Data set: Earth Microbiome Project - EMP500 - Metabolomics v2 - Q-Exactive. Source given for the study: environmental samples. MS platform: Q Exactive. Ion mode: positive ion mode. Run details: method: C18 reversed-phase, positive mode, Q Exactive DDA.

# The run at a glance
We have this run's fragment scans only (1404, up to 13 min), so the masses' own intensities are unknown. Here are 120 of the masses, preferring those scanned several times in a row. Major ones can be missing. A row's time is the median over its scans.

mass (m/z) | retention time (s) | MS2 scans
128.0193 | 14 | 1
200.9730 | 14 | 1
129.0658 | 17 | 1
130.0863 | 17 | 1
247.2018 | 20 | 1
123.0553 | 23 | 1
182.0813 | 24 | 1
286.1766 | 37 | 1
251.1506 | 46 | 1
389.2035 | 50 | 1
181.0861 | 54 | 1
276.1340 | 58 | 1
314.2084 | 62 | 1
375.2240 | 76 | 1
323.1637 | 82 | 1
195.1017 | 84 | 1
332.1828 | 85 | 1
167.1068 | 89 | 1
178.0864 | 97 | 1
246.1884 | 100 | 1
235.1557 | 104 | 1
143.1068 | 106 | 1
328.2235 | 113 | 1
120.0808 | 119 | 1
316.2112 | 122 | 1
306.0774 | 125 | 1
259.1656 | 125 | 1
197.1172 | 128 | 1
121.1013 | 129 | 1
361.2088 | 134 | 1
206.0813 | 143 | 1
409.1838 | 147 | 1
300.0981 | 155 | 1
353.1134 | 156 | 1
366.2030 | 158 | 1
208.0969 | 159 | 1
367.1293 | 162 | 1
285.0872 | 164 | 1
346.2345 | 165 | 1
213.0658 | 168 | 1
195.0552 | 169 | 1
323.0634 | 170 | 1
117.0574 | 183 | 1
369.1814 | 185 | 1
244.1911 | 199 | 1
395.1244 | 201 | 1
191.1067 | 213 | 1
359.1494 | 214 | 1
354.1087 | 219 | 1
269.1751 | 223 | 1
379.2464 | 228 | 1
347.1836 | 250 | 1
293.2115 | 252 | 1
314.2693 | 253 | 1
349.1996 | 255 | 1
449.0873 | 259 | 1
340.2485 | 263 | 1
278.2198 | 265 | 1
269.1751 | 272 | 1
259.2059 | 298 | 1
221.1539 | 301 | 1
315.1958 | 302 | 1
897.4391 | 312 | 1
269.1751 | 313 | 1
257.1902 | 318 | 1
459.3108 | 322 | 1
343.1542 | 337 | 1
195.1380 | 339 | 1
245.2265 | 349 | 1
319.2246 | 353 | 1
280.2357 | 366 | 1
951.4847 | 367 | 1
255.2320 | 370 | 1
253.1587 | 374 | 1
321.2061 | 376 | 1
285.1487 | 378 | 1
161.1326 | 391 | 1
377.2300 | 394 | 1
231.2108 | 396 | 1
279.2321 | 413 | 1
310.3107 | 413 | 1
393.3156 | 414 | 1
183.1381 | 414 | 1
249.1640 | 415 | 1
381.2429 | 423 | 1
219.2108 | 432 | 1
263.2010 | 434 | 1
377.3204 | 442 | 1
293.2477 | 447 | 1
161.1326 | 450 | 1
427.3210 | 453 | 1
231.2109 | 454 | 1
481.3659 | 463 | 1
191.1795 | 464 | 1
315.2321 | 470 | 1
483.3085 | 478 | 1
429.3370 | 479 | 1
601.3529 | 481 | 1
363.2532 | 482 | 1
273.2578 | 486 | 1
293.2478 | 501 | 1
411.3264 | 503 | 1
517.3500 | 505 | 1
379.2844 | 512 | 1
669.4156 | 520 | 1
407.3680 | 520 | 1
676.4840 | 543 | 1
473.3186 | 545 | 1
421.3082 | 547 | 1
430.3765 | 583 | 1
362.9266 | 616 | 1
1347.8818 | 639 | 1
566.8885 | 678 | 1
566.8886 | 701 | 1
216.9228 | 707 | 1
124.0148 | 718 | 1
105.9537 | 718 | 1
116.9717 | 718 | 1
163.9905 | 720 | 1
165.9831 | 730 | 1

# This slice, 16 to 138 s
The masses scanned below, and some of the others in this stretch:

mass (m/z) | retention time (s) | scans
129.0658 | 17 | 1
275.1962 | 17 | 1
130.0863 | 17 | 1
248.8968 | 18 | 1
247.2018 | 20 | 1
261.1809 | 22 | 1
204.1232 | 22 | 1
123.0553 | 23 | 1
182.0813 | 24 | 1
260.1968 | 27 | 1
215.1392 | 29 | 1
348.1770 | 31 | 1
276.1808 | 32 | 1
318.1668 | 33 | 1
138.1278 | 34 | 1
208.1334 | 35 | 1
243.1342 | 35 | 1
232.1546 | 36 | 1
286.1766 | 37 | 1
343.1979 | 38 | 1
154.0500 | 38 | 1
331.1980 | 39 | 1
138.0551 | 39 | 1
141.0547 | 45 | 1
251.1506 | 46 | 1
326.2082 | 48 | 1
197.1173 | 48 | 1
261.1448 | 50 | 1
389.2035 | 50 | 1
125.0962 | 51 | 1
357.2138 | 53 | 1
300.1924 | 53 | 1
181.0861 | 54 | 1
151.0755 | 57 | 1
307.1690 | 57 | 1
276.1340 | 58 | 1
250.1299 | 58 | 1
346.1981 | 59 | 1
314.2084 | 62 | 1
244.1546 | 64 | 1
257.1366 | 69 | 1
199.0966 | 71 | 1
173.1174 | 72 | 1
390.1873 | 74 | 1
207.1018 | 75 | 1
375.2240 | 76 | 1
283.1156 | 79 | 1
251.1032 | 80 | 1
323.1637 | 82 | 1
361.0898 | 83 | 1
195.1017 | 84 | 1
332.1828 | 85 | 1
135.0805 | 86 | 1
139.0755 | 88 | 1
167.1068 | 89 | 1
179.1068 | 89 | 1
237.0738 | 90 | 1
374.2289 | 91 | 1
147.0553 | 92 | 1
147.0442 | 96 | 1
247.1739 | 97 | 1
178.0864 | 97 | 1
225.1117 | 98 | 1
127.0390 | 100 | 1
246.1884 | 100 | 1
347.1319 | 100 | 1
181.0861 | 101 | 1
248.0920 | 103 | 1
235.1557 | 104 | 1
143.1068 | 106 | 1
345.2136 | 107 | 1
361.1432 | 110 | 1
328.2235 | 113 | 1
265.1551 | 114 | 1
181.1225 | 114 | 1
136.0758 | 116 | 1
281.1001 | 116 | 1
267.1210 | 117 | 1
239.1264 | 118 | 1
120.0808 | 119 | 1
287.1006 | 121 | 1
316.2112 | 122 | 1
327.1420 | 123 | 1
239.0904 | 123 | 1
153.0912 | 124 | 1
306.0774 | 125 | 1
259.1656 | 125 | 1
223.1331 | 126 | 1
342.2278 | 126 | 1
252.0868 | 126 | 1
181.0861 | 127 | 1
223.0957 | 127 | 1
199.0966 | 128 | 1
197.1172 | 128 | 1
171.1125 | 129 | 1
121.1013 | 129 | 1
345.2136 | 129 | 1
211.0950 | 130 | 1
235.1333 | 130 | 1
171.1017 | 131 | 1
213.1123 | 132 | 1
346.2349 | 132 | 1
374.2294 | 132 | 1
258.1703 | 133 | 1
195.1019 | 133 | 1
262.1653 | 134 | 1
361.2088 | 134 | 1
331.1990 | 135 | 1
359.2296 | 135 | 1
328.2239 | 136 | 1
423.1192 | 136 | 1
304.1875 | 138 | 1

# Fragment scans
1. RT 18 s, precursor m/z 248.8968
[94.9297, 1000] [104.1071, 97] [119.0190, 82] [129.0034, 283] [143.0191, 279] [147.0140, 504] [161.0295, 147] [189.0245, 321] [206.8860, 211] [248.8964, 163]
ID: Precursor loses C2H2O to 206.8860.

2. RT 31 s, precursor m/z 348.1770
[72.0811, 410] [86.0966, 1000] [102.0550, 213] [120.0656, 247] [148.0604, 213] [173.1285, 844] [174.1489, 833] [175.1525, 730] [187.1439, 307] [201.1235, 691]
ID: Ion C14H26N3O7+, likely [M+H]+ of C14H25N3O7; structure open.
Peaks: m/z 72.0811 C4H10N+; m/z 86.0966 C5H12N+; m/z 102.0550 C4H8NO2+; m/z 120.0656 C4H10NO3+; m/z 148.0604 C5H10NO4+; m/z 173.1285 C8H17N2O2+; m/z 174.1489 C9H20NO2+; m/z 187.1439 C9H19N2O2+; m/z 201.1235 C9H17N2O3+
Ranked candidates for C14H25N3O7 [M+H]+: Leu-Ser-Glu, CC(C)CC(N)C(=O)NC(CO)C(=O)NC(CCC(=O)O)C(=O)O, p=0.17; not listed, p=0.83

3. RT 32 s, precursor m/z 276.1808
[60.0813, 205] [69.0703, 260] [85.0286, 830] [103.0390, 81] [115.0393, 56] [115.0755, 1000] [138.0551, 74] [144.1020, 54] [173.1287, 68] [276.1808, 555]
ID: Fragments are those of a acylcarnitine. Mass fits CAR 6:0;O, C13H25NO5, as [M+H]+.
Peaks: m/z 60.0813 C3H10N+; m/z 69.0703 C5H9+; m/z 85.0286 C4H5O2+; m/z 103.0390 C4H7O3+; m/z 115.0393 C5H7O3+; m/z 115.0755 C6H11O2+; m/z 138.0551 C7H8NO2+; m/z 144.1020 C7H14NO2+; m/z 276.1808 precursor

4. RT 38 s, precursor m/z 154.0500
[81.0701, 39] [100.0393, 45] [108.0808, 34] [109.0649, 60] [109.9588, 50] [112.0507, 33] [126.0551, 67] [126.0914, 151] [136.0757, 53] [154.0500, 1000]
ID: Ion formula probably C7H8NO3+.

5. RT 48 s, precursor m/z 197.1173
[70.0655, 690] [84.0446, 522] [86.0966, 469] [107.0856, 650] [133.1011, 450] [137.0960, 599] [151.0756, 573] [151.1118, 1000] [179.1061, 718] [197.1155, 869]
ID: Precursor loses H2O to 179.1061, CH2O2 to 151.1118, C2H6O to 151.0756, C2H4O2 to 137.0960. Low-mass fragments fit 151.1118 C10H15O+, 151.0756 C9H11O2+, 137.0960 C9H13O+, 107.0856 C8H11+, 86.0966 C5H12N+. Commonly read as 86.0966 (leucine or isoleucine immonium), though other structures fit.

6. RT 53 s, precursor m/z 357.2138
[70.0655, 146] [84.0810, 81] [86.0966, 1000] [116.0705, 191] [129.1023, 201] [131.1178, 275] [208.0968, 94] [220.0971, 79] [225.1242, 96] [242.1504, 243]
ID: [M+H]+ of C16H28N4O5; a weak lead is Ile-Gln-Pro, CCC(C)C(N)C(=O)NC(CCC(N)=O)C(=O)N1CCCC1C(=O)O or something close to it. Class: Carboxylic acids and derivatives.
Peaks: m/z 70.0655 C4H8N+; m/z 84.0810 C5H10N+; m/z 86.0966 C5H12N+; m/z 116.0705 C5H10NO2+; m/z 129.1023 C6H13N2O+; m/z 131.1178 C6H15N2O+; m/z 208.0968 C11H14NO3+; m/z 225.1242 C11H17N2O3+; m/z 242.1504 C11H20N3O3+

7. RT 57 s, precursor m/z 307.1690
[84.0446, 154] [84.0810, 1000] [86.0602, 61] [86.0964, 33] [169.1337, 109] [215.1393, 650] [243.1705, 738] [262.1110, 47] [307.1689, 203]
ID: Candidate ion formulas, none certain: C13H27N2O4S+ 0.87. The first would be C13H26N2O4S as [M+H]+. Assuming C13H27N2O4S+: assigned ions: 262.1110 C11H20NO4S+, 243.1705 C12H23N2O3+, 215.1393 C10H19N2O3+, 169.1337 C9H17N2O+, 86.0602 C4H8NO+, 84.0810 C5H10N+, 84.0446 C4H6NO+.

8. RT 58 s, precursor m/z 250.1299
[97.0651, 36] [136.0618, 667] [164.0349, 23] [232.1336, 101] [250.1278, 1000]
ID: Candidate ion formulas, none certain: C11H16N5O2+ 0.83. Assuming C11H16N5O2+: fragments: 136.0618 C5H6N5+, 97.0651 C6H9O+.

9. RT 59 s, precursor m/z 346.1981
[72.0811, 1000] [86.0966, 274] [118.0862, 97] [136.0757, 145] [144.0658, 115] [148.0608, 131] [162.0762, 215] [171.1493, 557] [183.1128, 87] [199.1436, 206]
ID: [M+H]+ of C15H27N3O6; a weak lead is Val-Val-Glu, CC(C)C(N)C(=O)NC(C(=O)NC(CCC(=O)O)C(=O)O)C(C)C or something close to it. Class: Polypeptides.
Peaks: m/z 72.0811 C4H10N+; m/z 86.0966 C5H12N+; m/z 118.0862 C5H12NO2+; m/z 136.0757 C8H10NO+; m/z 144.0658 C6H10NO3+; m/z 148.0608 C5H10NO4+; m/z 162.0762 C6H12NO4+; m/z 171.1493 C9H19N2O+; m/z 183.1128 C9H15N2O2+; m/z 199.1436 C10H19N2O2+

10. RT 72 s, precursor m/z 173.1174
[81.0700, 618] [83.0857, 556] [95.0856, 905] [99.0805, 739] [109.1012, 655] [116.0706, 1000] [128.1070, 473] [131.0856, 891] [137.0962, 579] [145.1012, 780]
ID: Precursor loses 2 H2O to 137.0962, CH2O2 + H2O to 109.1012. Low-mass fragments fit 128.1070 C7H14NO+, 116.0706 C5H10NO2+, 109.1012 C8H13+, 99.0805 C6H11O+, 95.0856 C7H11+, 83.0857 C6H11+, 81.0700 C6H9+.

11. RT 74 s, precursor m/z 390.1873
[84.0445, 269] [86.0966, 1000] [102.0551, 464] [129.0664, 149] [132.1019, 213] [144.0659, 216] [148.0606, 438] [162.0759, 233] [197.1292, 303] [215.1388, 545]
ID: [M+H]+ of C16H27N3O8; a weak lead is Leu-Glu-Glu, CC(C)CC(N)C(=O)NC(CCC(=O)O)C(=O)NC(CCC(=O)O)C(=O)O or something close to it. Class: Polypeptides.
Peaks: m/z 84.0445 C4H6NO+; m/z 86.0966 C5H12N+; m/z 102.0551 C4H8NO2+; m/z 129.0664 C5H9N2O2+; m/z 132.1019 C6H14NO2+; m/z 144.0659 C6H10NO3+; m/z 148.0606 C5H10NO4+; m/z 162.0759 C6H12NO4+; m/z 197.1292 C10H17N2O2+; m/z 215.1388 C10H19N2O3+
Ranked candidates for C16H27N3O8 [M+H]+: Leu-Glu-Glu, CC(C)CC(N)C(=O)NC(CCC(=O)O)C(=O)NC(CCC(=O)O)C(=O)O, p=0.40; Ile-Glu-Glu, CCC(C)C(N)C(=O)NC(CCC(=O)O)C(=O)NC(CCC(=O)O)C(=O)O, p=0.06; not listed, p=0.54

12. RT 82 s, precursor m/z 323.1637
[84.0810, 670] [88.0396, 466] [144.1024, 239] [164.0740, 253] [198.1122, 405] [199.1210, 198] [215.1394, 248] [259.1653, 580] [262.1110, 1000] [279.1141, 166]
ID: Low-mass fragments fit 144.1024 C7H14NO2+, 88.0396 C3H6NO2+, 84.0810 C5H10N+. Commonly read as 84.0810 (lysine or pipecolate immonium), though other structures fit. Candidate ion formulas, none certain: C13H27N2O5S+ 0.46.

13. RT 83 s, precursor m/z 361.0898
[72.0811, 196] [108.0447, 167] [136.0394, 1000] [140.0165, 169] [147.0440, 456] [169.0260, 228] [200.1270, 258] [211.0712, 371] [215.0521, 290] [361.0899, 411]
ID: Low-mass fragments fit 108.0447 C6H6NO+, 72.0811 C4H10N+.

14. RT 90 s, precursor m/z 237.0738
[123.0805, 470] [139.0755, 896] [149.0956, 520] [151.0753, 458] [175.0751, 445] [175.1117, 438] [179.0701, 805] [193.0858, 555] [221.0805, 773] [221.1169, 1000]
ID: Low-mass fragments fit 139.0755 C8H11O2+, 123.0805 C8H11O+.

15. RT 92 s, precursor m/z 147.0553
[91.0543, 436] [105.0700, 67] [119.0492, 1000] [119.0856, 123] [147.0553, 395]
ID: Composition C8H7N2O+; not identified further.

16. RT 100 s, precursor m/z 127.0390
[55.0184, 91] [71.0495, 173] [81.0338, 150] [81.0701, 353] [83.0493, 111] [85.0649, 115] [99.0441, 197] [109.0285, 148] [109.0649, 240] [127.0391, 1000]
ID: Composition C6H7O3+; not identified further.
Peaks: m/z 55.0184 C3H3O+; m/z 71.0495 C4H7O+; m/z 81.0338 C5H5O+; m/z 83.0493 C5H7O+; m/z 99.0441 C5H7O2+; m/z 109.0285 C6H5O2+; m/z 127.0391 precursor

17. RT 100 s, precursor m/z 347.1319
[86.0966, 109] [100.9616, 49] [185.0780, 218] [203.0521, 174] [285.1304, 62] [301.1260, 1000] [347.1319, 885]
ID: Precursor loses CH2O2 to 301.1260, C6H10O5 to 185.0780. Low-mass fragments fit 86.0966 C5H12N+.

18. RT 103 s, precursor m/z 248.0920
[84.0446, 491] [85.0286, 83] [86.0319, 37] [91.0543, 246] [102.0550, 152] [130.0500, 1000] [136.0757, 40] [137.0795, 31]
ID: [M+H-H2O]+ of C13H15NO5; a weak lead is N-Phenylacetylglutamic acid, O=C(O)CCC(NC(=O)Cc1ccccc1)C(=O)O or something close to it. Class: Carboxylic acids and derivatives.
Peaks: m/z 84.0446 C4H6NO+; m/z 85.0286 C4H5O2+; m/z 91.0543 C7H7+; m/z 102.0550 C4H8NO2+; m/z 130.0500 C5H8NO3+
Ranked candidates for C13H15NO5 [M+H-H2O]+: N-Phenylacetylglutamic acid, O=C(O)CCC(NC(=O)Cc1ccccc1)C(=O)O, p=0.44; not listed, p=0.56

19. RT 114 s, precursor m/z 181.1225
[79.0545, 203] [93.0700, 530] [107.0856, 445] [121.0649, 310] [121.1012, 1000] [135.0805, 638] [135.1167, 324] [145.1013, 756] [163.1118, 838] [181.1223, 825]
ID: Likely Dihydroactinidiolide, CC1(C)CCCC2(C)OC(=O)C=C12 (C11H16O2, [M+H]+). Class: Benzofurans.
Peaks: m/z 79.0545 C6H7+; m/z 93.0700 C7H9+; m/z 107.0856 C8H11+; m/z 121.0649 C8H9O+; m/z 135.0805 C9H11O+; m/z 135.1167 C10H15+; m/z 145.1013 C11H13+; m/z 163.1118 C11H15O+; m/z 181.1223 precursor
Ranked candidates for C11H16O2 [M+H]+: Dihydroactinidiolide, CC1(C)CCCC2(C)OC(=O)C=C12, p=0.79; not listed, p=0.21

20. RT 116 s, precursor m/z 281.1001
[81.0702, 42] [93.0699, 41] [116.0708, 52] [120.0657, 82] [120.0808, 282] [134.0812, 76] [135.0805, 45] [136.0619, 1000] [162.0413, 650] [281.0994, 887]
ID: [M+H]+ of C10H12N6O4; best candidate, uncertain: 3-hydroxy-2-(7H-purin-6-ylcarbamoylamino)butanoic acid, CC(O)C(NC(=O)Nc1ncnc2nc[nH]c12)C(=O)O.
Peaks: m/z 81.0702 C6H9+; m/z 116.0708 C5H10NO2+; m/z 120.0657 C4H10NO3+; m/z 136.0619 C5H6N5+; m/z 162.0413 C6H4N5O+; m/z 281.0994 precursor
Ranked candidates for C10H12N6O4 [M+H]+: 3-hydroxy-2-(7H-purin-6-ylcarbamoylamino)butanoic acid, CC(O)C(NC(=O)Nc1ncnc2nc[nH]c12)C(=O)O, p=0.63; not listed, p=0.37

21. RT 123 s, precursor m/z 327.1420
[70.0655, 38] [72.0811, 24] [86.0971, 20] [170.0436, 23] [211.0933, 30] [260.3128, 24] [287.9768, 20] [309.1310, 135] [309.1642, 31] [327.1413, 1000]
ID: Precursor loses H2O to 309.1310. Low-mass fragments fit 72.0811 C4H10N+, 70.0655 C4H8N+. Commonly read as 70.0655 (proline immonium), though other structures fit.

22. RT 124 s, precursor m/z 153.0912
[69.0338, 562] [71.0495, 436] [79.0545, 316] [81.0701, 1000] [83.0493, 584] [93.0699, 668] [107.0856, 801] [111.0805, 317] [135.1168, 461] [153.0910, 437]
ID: Composition C9H13O2+; not identified further. This scan alone may not settle the call.
Peaks: m/z 69.0338 C4H5O+; m/z 71.0495 C4H7O+; m/z 79.0545 C6H7+; m/z 81.0701 C6H9+; m/z 83.0493 C5H7O+; m/z 93.0699 C7H9+; m/z 107.0856 C8H11+; m/z 111.0805 C7H11O+; m/z 153.0910 precursor

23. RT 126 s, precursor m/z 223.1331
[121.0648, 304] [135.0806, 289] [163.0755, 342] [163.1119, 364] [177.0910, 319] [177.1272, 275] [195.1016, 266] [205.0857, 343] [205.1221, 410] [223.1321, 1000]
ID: Composition C13H19O3+; not identified further.
Peaks: m/z 121.0648 C8H9O+; m/z 135.0806 C9H11O+; m/z 163.0755 C10H11O2+; m/z 163.1119 C11H15O+; m/z 177.0910 C11H13O2+; m/z 177.1272 C12H17O+; m/z 195.1016 C11H15O3+; m/z 205.1221 C13H17O2+; m/z 223.1321 precursor

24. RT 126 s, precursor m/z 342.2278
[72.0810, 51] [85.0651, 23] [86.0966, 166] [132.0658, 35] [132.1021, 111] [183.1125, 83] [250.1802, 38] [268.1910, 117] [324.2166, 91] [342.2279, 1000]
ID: Ion C18H32NO5+, likely [M+H]+ of C18H31NO5; structure open.
Peaks: m/z 72.0810 C4H10N+; m/z 85.0651 C5H9O+; m/z 86.0966 C5H12N+; m/z 132.0658 C5H10NO3+; m/z 132.1021 C6H14NO2+; m/z 250.1802 C15H24NO2+; m/z 268.1910 C15H26NO3+; m/z 324.2166 C18H30NO4+; m/z 342.2279 precursor

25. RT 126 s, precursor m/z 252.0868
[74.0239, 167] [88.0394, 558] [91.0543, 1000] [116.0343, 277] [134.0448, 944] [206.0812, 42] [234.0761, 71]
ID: Neutral formula C12H13NO5 ([M+H]+); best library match Phenylacetylaspartic acid, SMILES O=C(O)CC(NC(=O)Cc1ccccc1)C(=O)O. Compound class: Organic acids and derivatives > Carboxylic acids and derivatives.
Peaks: m/z 74.0239 C2H4NO2+; m/z 88.0394 C3H6NO2+; m/z 91.0543 C7H7+ benzyl/tropylium; m/z 116.0343 C4H6NO3+; m/z 134.0448 C4H8NO4+ (piece *NC(CC(=O)O)C(=O)O); m/z 206.0812 C11H12NO3+; m/z 234.0761 C12H12NO4+

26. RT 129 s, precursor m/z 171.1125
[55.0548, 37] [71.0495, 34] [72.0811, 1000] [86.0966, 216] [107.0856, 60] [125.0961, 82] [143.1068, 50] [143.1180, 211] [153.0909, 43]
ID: Composition C8H15N2O2+; not identified further.
Peaks: m/z 72.0811 C4H10N+; m/z 86.0966 C5H12N+; m/z 143.1180 C7H15N2O+

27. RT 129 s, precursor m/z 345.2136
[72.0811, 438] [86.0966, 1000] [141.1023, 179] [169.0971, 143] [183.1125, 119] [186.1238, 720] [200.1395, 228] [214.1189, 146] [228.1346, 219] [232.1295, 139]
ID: Ion C15H29N4O5+, likely [M+H]+ of C15H28N4O5; structure open. This scan alone may not settle the call.
Peaks: m/z 72.0811 C4H10N+; m/z 86.0966 C5H12N+; m/z 141.1023 C7H13N2O+; m/z 169.0971 C8H13N2O2+; m/z 183.1125 C9H15N2O2+; m/z 186.1238 C8H16N3O2+; m/z 200.1395 C9H18N3O2+; m/z 214.1189 C9H16N3O3+; m/z 228.1346 C10H18N3O3+; m/z 232.1295 C9H18N3O4+
Ranked candidates for C15H28N4O5 [M+H]+: Val-Asn-Ile, CCC(C)C(NC(=O)C(CC(N)=O)NC(=O)C(N)C(C)C)C(=O)O, p=0.14; Val-Asn-Leu, CC(C)CC(NC(=O)C(CC(N)=O)NC(=O)C(N)C(C)C)C(=O)O, p=0.12; not listed, p=0.74

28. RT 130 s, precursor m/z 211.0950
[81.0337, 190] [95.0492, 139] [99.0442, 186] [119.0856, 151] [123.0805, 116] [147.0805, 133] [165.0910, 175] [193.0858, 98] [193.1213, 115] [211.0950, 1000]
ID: Low-mass fragments fit 165.0910 C10H13O2+, 123.0805 C8H11O+, 119.0856 C9H11+, 99.0442 C5H7O2+, 95.0492 C6H7O+, 81.0337 C5H5O+.

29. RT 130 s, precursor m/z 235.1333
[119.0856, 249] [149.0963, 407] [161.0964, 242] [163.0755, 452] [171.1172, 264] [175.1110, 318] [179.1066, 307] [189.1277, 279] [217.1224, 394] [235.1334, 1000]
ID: Precursor loses H2O to 217.1224, CH2O2 to 189.1277, C2H4O2 to 175.1110, CH2O2 + H2O to 171.1172. Low-mass fragments fit 171.1172 C13H15+, 149.0963 C10H13O+, 119.0856 C9H11+.

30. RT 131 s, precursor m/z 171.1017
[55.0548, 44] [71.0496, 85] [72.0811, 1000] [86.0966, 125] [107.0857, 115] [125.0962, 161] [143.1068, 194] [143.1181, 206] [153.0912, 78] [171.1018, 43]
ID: Precursor loses CO to 143.1068, CH2O2 to 125.0962, CH2O2 + H2O to 107.0857. Low-mass fragments fit 153.0912 C9H13O2+, 143.1068 C8H15O2+, 125.0962 C8H13O+, 107.0857 C8H11+, 71.0496 C4H7O+.

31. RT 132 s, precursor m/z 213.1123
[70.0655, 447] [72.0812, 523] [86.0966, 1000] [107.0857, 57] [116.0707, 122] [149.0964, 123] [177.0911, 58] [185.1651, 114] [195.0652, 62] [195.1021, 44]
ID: Precursor loses CH2O2 + H2O to 149.0964. Low-mass fragments fit 149.0964 C10H13O+, 107.0857 C8H11+, 72.0812 C4H10N+, 70.0655 C4H8N+. Commonly read as 70.0655 (proline immonium), though other structures fit.

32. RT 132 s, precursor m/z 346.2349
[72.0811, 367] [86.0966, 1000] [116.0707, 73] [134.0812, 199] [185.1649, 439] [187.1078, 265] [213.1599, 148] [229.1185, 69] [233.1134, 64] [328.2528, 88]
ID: Ion C16H32N3O5+, likely [M+H]+ of C16H31N3O5; structure open.
Peaks: m/z 72.0811 C4H10N+; m/z 86.0966 C5H12N+; m/z 116.0707 C5H10NO2+; m/z 134.0812 C5H12NO3+; m/z 185.1649 C10H21N2O+; m/z 187.1078 C8H15N2O3+; m/z 213.1599 C11H21N2O2+; m/z 229.1185 C10H17N2O4+; m/z 233.1134 C9H17N2O5+

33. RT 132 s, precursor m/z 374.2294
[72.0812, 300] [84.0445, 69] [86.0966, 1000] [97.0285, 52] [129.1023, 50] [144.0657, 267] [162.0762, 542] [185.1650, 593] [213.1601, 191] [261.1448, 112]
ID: Ion C17H32N3O6+, likely [M+H]+ of C17H31N3O6; structure open.
Peaks: m/z 72.0812 C4H10N+; m/z 84.0445 C4H6NO+; m/z 86.0966 C5H12N+; m/z 97.0285 C5H5O2+; m/z 129.1023 C6H13N2O+; m/z 144.0657 C6H10NO3+; m/z 162.0762 C6H12NO4+; m/z 185.1650 C10H21N2O+; m/z 213.1601 C11H21N2O2+; m/z 261.1448 C11H21N2O5+

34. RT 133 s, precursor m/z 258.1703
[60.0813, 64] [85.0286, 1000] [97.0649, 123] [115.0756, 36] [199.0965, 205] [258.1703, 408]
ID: Fragments are those of a acylcarnitine. Mass fits CAR 6:1, C13H23NO4, as [M+H]+.
Peaks: m/z 60.0813 C3H10N+; m/z 85.0286 C4H5O2+; m/z 97.0649 C6H9O+; m/z 199.0965 C10H15O4+; m/z 258.1703 precursor

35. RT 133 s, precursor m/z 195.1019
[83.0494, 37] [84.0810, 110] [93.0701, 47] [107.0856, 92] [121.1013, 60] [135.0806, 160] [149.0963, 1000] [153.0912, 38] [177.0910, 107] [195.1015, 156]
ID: Precursor loses H2O to 177.0910, CH2O2 to 149.0963, C2H4O2 to 135.0806. Low-mass fragments fit 149.0963 C10H13O+, 135.0806 C9H11O+, 107.0856 C8H11+, 84.0810 C5H10N+.

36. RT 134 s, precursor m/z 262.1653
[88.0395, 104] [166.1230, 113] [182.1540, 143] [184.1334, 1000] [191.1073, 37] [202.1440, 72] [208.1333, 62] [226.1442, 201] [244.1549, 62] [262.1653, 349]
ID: Composition C12H24NO5+; not identified further.
Peaks: m/z 88.0395 C3H6NO2+; m/z 166.1230 C10H16NO+; m/z 182.1540 C11H20NO+; m/z 184.1334 C10H18NO2+; m/z 202.1440 C10H20NO3+; m/z 208.1333 C12H18NO2+; m/z 226.1442 C12H20NO3+; m/z 244.1549 C12H22NO4+; m/z 262.1653 precursor

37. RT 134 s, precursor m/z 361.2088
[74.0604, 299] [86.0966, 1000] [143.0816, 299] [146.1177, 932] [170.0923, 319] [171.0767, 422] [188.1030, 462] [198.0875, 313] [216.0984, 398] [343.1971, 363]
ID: Ion C15H29N4O6+, likely [M+H]+ of C15H28N4O6; structure open.
Peaks: m/z 74.0604 C3H8NO+; m/z 86.0966 C5H12N+; m/z 143.0816 C6H11N2O2+; m/z 146.1177 C7H16NO2+; m/z 170.0923 C7H12N3O2+; m/z 171.0767 C7H11N2O3+; m/z 188.1030 C7H14N3O3+; m/z 198.0875 C8H12N3O3+; m/z 216.0984 C8H14N3O4+; m/z 343.1971 C15H27N4O5+

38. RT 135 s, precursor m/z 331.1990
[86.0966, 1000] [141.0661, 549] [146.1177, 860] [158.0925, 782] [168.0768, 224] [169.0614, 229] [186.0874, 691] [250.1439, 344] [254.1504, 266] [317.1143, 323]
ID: Ion C14H27N4O5+, likely [M+H]+ of C14H26N4O5; structure open.
Peaks: m/z 86.0966 C5H12N+; m/z 141.0661 C6H9N2O2+; m/z 146.1177 C7H16NO2+; m/z 158.0925 C6H12N3O2+; m/z 168.0768 C7H10N3O2+; m/z 169.0614 C7H9N2O3+; m/z 186.0874 C7H12N3O3+; m/z 254.1504 C12H20N3O3+

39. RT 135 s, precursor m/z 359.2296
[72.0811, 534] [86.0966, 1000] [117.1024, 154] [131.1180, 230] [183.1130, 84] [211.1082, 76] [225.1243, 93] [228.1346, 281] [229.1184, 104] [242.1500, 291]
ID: [M+H]+ of C16H30N4O5; a weak lead is Leu-Gln-Val, CC(C)CC(N)C(=O)NC(CCC(N)=O)C(=O)NC(C(=O)O)C(C)C or something close to it.
Peaks: m/z 72.0811 C4H10N+; m/z 86.0966 C5H12N+; m/z 117.1024 C5H13N2O+; m/z 131.1180 C6H15N2O+; m/z 183.1130 C9H15N2O2+; m/z 211.1082 C10H15N2O3+; m/z 225.1243 C11H17N2O3+; m/z 228.1346 C10H18N3O3+; m/z 229.1184 C10H17N2O4+; m/z 242.1500 C11H20N3O3+
Ranked candidates for C16H30N4O5 [M+H]+: Leu-Gln-Val, CC(C)CC(N)C(=O)NC(CCC(N)=O)C(=O)NC(C(=O)O)C(C)C, p=0.07; Val-Gln-Ile, CCC(C)C(NC(=O)C(CCC(N)=O)NC(=O)C(N)C(C)C)C(=O)O, p=0.05; Val-Gln-Leu, CC(C)CC(NC(=O)C(CCC(N)=O)NC(=O)C(N)C(C)C)C(=O)O, p=0.04; not listed, p=0.84

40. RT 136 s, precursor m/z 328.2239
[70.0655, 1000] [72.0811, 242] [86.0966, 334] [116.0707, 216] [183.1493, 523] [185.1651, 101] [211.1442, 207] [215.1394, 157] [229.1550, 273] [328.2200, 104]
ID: Ion C16H30N3O4+, likely [M+H]+ of C16H29N3O4; structure open.
Peaks: m/z 70.0655 C4H8N+; m/z 72.0811 C4H10N+; m/z 86.0966 C5H12N+; m/z 116.0707 C5H10NO2+; m/z 183.1493 C10H19N2O+; m/z 185.1651 C10H21N2O+; m/z 211.1442 C11H19N2O2+; m/z 215.1394 C10H19N2O3+; m/z 229.1550 C11H21N2O3+; m/z 328.2200 precursor
Ranked candidates for C16H29N3O4 [M+H]+: Ile-Pro-Val, CCC(C)C(N)C(=O)N1CCCC1C(=O)NC(C(=O)O)C(C)C, p=0.28; Leu-Pro-Val, CC(C)CC(N)C(=O)N1CCCC1C(=O)NC(C(=O)O)C(C)C, p=0.10; CCC(C)C(NC(=O)C1CCCN1C(=O)C(N)C(C)C)C(=O)O, p=0.03; not listed, p=0.59

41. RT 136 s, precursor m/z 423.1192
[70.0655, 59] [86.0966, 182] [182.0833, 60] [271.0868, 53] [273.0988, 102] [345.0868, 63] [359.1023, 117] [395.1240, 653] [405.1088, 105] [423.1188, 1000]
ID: Ion C22H19N2O7+, likely [M+H]+ of C22H18N2O7; structure open.
Peaks: m/z 70.0655 C4H8N+; m/z 271.0868 C18H11N2O+; m/z 345.0868 C20H13N2O4+; m/z 359.1023 C21H15N2O4+; m/z 395.1240 C21H19N2O6+; m/z 405.1088 C22H17N2O6+; m/z 423.1188 precursor

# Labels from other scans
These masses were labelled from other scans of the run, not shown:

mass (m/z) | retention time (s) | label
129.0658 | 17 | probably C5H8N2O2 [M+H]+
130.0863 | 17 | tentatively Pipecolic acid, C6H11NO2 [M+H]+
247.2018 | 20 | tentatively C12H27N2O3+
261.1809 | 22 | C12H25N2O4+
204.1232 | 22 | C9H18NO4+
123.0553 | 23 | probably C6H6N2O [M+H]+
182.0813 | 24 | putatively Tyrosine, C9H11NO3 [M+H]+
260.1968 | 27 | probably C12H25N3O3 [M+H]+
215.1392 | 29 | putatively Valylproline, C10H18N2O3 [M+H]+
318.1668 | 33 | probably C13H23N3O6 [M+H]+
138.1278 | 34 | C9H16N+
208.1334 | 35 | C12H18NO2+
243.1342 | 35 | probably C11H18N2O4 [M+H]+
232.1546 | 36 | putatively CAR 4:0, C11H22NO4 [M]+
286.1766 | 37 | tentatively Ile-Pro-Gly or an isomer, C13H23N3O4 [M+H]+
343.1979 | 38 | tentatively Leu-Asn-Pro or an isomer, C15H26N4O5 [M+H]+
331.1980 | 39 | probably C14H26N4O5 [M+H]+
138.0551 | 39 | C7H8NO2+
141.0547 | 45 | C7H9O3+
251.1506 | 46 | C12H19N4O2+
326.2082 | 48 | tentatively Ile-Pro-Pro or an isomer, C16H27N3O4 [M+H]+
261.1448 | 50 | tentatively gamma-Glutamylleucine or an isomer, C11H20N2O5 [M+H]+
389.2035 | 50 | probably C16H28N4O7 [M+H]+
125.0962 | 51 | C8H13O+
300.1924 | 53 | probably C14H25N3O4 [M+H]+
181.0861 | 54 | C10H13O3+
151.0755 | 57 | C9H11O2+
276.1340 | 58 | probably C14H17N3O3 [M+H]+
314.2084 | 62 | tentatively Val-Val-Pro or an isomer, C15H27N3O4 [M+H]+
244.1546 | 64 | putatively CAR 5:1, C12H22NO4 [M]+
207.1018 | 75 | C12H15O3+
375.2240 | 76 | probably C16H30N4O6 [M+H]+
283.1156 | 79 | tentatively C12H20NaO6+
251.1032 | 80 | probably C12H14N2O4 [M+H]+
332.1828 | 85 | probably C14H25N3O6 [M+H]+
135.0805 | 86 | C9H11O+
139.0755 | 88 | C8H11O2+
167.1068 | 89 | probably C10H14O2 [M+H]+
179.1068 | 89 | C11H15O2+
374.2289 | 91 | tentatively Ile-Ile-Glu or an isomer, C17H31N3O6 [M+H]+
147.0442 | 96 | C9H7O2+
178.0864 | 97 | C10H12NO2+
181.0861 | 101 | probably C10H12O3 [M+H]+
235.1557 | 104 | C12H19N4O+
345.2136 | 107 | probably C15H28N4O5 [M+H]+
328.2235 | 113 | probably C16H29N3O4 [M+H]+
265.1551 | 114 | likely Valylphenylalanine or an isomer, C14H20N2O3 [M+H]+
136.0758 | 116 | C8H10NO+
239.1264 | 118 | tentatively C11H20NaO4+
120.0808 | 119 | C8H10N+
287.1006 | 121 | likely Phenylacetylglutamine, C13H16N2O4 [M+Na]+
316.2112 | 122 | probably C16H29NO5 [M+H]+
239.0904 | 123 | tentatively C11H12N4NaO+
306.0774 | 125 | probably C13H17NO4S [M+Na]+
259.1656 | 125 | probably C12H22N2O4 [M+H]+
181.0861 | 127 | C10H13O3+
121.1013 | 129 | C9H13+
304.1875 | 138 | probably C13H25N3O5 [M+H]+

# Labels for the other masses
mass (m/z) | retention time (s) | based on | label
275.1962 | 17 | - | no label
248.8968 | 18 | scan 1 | no label
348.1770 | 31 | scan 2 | probably C14H25N3O7 [M+H]+
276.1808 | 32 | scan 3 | CAR 6:0;O, C13H25NO5 [M+H]+
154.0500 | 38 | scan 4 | tentatively C7H8NO3+
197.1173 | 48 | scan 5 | no label
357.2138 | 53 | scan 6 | tentatively Ile-Gln-Pro or an isomer, C16H28N4O5 [M+H]+
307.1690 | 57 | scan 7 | no label
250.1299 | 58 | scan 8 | no label
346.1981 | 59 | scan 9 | tentatively Val-Val-Glu or an isomer, C15H27N3O6 [M+H]+
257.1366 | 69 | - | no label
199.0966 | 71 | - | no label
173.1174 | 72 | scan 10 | no label
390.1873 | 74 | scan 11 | tentatively Leu-Glu-Glu or an isomer, C16H27N3O8 [M+H]+
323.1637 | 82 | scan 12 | no label
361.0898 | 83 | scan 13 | no label
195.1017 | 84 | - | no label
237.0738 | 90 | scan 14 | no label
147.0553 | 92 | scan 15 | probably C8H7N2O+
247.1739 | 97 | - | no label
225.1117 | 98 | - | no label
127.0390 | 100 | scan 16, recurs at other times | C6H7O3+ (perhaps background, or a peak's tail)
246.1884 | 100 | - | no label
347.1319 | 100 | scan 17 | no label
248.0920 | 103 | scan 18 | tentatively N-Phenylacetylglutamic acid or an isomer, C13H15NO5 [M+H-H2O]+
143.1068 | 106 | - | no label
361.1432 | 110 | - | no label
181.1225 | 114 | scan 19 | likely Dihydroactinidiolide, C11H16O2 [M+H]+
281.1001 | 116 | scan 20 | tentatively 3-hydroxy-2-(7H-purin-6-ylcarbamoylamino)butanoic acid, C10H12N6O4 [M+H]+
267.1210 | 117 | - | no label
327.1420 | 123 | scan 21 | no label
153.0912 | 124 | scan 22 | probably C9H13O2+
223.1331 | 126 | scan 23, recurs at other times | C13H19O3+ (perhaps background, or a peak's tail)
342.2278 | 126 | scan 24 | probably C18H31NO5 [M+H]+
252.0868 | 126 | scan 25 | putatively Phenylacetylaspartic acid, C12H13NO5 [M+H]+
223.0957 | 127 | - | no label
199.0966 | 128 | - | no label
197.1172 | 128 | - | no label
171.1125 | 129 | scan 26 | C8H15N2O2+
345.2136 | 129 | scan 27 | probably C15H28N4O5 [M+H]+
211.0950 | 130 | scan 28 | no label
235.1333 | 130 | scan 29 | no label
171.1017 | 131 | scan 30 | no label
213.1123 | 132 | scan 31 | no label
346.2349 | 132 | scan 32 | probably C16H31N3O5 [M+H]+
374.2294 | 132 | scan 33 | probably C17H31N3O6 [M+H]+
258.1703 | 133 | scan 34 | CAR 6:1, C13H23NO4 [M+H]+
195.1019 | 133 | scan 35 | no label
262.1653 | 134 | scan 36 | C12H24NO5+
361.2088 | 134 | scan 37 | probably C15H28N4O6 [M+H]+
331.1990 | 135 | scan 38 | probably C14H26N4O5 [M+H]+
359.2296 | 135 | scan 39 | tentatively Leu-Gln-Val or an isomer, C16H30N4O5 [M+H]+
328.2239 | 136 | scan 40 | probably C16H29N3O4 [M+H]+
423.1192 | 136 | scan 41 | probably C22H18N2O7 [M+H]+